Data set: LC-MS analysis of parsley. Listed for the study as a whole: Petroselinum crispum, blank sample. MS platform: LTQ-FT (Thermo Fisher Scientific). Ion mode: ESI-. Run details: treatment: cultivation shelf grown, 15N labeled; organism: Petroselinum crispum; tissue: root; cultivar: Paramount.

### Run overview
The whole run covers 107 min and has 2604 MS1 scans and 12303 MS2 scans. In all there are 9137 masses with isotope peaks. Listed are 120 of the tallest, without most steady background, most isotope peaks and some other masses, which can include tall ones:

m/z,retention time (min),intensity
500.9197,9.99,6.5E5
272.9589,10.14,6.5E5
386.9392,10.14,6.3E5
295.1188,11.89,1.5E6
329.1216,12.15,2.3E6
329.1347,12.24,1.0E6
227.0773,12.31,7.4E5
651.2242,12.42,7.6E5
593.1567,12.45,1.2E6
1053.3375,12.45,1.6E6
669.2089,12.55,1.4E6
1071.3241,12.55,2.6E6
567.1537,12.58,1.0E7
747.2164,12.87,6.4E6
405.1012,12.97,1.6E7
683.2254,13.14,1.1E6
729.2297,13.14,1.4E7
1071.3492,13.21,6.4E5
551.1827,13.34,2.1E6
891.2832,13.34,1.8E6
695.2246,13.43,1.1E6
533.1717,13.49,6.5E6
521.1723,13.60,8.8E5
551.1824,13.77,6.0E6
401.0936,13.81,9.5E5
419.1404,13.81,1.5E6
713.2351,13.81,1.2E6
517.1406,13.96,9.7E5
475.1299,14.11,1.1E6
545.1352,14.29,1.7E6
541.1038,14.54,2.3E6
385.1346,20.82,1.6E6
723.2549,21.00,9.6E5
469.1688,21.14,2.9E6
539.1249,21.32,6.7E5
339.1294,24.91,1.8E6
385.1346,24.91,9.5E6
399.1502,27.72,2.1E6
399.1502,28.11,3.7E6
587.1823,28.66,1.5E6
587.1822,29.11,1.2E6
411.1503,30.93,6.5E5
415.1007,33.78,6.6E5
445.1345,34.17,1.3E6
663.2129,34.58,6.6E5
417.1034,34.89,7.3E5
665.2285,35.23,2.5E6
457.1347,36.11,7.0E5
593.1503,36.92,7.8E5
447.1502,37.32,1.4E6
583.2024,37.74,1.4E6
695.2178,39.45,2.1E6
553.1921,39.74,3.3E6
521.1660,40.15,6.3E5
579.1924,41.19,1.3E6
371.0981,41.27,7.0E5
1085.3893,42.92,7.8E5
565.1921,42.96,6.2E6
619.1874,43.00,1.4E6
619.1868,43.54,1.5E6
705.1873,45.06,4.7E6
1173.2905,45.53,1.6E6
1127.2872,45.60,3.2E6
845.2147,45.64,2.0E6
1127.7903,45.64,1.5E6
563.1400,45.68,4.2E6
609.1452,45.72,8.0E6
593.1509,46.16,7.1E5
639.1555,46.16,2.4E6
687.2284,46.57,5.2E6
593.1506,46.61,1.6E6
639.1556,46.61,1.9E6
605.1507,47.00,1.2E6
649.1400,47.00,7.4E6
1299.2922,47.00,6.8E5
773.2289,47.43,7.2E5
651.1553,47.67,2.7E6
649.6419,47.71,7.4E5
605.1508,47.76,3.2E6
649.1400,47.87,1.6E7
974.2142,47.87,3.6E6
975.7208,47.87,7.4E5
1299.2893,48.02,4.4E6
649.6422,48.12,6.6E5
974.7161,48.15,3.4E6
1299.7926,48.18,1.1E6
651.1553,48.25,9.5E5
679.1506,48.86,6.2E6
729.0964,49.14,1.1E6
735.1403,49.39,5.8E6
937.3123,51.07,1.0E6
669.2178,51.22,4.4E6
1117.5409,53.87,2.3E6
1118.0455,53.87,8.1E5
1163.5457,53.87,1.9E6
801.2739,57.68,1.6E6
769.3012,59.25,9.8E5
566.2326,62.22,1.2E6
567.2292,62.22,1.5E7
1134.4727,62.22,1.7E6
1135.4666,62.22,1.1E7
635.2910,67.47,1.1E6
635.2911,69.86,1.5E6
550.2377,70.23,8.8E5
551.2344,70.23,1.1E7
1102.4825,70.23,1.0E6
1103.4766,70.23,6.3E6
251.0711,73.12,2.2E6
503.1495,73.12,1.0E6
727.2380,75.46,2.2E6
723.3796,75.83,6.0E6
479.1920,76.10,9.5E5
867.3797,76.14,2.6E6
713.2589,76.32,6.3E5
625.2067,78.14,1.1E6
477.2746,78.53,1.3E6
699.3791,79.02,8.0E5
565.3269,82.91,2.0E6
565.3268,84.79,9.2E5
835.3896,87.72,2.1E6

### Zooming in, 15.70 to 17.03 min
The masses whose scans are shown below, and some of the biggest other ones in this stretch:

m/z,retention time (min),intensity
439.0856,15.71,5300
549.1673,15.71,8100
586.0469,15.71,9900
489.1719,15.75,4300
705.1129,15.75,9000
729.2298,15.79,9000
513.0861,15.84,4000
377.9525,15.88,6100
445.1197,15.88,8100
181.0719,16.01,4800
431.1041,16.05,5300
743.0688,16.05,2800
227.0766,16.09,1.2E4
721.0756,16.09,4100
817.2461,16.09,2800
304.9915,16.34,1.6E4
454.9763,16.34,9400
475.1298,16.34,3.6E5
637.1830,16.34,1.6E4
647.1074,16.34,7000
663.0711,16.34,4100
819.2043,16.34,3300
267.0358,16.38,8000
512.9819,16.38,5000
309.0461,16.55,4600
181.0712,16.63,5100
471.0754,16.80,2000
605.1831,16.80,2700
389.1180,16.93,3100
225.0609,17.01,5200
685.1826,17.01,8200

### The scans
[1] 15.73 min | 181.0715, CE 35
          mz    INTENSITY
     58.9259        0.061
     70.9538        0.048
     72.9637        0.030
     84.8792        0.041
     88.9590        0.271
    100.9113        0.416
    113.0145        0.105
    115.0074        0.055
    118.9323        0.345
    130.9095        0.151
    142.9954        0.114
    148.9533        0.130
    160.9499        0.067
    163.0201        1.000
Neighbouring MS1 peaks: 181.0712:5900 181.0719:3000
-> Tentative composition C6H13O6-. Some main peaks are unassigned, so the spectrum may be mixed.

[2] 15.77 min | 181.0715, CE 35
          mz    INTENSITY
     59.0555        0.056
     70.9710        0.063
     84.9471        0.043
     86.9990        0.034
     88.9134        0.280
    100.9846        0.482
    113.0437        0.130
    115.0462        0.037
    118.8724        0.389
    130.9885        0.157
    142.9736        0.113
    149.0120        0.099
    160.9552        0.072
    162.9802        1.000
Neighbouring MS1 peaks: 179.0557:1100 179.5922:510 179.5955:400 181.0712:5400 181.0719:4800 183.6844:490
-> Tentative composition C6H13O6-. A better scan would help confirm this. Some main peaks are unassigned, so the spectrum may be mixed. The spectrum may be mixed.

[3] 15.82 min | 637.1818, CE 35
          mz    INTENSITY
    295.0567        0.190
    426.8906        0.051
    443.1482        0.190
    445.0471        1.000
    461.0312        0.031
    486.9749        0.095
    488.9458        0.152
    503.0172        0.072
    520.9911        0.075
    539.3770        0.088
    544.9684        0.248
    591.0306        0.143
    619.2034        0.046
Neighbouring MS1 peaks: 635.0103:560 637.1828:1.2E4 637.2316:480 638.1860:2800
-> Formula candidates: C35H29N2O10-, score 0.28.

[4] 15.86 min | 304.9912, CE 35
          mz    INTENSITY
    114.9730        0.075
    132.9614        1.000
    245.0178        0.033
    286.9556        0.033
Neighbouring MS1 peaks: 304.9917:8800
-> Formula candidates: C11H11Cl2N2O2S-, score 0.15.

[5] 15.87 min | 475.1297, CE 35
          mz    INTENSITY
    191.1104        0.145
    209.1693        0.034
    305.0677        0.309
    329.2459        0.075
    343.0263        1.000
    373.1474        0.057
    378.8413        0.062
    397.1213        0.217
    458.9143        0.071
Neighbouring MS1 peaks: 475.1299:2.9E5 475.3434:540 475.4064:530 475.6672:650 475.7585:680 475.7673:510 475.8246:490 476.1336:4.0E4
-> Formula candidates: C21H23N4O7S-, score 0.13.

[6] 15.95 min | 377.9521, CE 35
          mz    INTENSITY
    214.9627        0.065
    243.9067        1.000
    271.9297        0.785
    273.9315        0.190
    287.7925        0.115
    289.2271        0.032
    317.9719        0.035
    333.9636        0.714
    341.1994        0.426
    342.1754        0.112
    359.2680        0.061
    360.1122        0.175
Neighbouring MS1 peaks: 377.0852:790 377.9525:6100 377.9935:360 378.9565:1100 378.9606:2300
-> Reads as inorganic or metal-containing ion. Confidence 0.65.

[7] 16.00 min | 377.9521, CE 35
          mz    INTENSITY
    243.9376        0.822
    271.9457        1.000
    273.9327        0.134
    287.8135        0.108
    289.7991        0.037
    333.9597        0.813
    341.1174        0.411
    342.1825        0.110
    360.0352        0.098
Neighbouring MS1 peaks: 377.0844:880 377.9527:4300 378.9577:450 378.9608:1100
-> Reads as inorganic or metal-containing ion. Confidence 0.65.

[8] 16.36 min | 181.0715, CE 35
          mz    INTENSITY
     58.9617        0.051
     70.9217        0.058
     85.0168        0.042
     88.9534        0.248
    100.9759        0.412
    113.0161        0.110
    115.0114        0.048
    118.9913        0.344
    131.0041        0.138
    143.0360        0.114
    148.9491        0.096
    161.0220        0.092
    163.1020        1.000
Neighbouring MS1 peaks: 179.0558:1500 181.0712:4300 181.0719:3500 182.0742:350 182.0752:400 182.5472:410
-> Tentative composition C6H13O6-. A better scan would help confirm this. Some main peaks are unassigned, so the spectrum may be mixed. The spectrum may be mixed.

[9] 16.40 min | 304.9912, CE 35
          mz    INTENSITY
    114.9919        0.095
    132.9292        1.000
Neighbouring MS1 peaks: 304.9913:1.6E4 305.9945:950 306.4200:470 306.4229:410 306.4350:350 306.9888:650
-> Reads as inorganic or metal-containing ion. Confidence 0.65.

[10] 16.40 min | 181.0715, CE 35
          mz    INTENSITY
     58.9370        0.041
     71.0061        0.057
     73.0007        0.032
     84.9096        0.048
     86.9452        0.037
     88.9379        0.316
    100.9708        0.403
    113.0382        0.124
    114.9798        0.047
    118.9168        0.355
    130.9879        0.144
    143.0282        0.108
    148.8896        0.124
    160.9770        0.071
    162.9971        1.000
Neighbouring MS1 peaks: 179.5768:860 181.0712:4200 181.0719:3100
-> Tentative composition C6H13O6-. A better scan would help confirm this. Some main peaks are unassigned, so the spectrum may be mixed.

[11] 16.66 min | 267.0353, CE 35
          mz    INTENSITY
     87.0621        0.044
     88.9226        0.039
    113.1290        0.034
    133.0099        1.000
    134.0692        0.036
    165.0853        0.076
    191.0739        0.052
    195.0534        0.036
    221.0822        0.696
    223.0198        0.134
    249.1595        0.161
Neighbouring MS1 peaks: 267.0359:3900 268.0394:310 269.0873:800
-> Tentative composition C8H11O10-. Another ion of the same compound would help confirm this. Some main peaks are unassigned, so the spectrum may be mixed.

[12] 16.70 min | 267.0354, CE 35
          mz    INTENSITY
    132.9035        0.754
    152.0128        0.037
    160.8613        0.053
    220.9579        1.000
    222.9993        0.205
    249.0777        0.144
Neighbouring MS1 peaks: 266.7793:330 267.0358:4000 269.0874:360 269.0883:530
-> Tentative composition C8H11O10-. Another ion of the same compound would help confirm this. Some main peaks are unassigned, so the spectrum may be mixed.

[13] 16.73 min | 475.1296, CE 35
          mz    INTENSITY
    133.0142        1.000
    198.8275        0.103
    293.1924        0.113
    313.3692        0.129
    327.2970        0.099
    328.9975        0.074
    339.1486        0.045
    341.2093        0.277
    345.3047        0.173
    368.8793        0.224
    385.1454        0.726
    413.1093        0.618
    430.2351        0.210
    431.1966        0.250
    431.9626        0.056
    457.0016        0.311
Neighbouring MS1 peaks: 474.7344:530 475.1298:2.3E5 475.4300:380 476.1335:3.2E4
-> Formula candidates: C21H23N4O7S-, score 0.11.

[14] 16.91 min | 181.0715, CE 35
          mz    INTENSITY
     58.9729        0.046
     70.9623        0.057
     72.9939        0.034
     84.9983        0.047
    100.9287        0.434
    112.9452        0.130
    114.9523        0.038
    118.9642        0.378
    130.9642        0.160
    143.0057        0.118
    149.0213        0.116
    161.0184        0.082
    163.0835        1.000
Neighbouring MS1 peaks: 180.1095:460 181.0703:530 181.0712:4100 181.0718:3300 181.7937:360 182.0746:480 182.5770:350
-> Tentative composition C6H13O6-. A better scan would help confirm this. Some main peaks are unassigned, so the spectrum may be mixed. The spectrum may be mixed.

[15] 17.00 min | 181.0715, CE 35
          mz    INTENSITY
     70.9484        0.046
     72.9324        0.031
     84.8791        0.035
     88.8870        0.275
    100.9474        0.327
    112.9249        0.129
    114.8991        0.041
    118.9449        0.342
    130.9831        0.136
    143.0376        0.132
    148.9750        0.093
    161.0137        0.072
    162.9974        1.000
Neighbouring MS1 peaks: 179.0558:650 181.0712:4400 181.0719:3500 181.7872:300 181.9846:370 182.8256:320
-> Tentative composition C6H13O6-. Some main peaks are unassigned, so the spectrum may be mixed.

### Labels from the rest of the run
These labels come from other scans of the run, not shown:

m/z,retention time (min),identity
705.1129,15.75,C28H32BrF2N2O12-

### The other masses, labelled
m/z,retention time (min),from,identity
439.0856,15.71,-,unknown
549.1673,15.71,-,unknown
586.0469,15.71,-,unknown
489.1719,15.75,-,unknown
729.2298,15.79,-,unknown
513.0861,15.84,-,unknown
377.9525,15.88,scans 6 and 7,probably an inorganic or metal-containing ion
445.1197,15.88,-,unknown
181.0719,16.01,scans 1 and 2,tentatively C6H13O6- (the spectrum may be mixed)
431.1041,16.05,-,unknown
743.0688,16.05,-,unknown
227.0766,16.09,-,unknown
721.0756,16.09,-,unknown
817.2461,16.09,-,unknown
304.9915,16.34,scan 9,probably an inorganic or metal-containing ion
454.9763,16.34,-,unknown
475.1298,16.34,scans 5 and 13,unknown
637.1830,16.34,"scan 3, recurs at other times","unknown (perhaps background, or a peak's tail)"
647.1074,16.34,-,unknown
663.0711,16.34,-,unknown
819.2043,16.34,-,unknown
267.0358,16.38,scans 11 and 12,tentatively C8H11O10- (the spectrum may be mixed)
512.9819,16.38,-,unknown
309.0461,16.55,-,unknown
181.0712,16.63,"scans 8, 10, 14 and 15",tentatively C6H13O6- (the spectrum may be mixed)
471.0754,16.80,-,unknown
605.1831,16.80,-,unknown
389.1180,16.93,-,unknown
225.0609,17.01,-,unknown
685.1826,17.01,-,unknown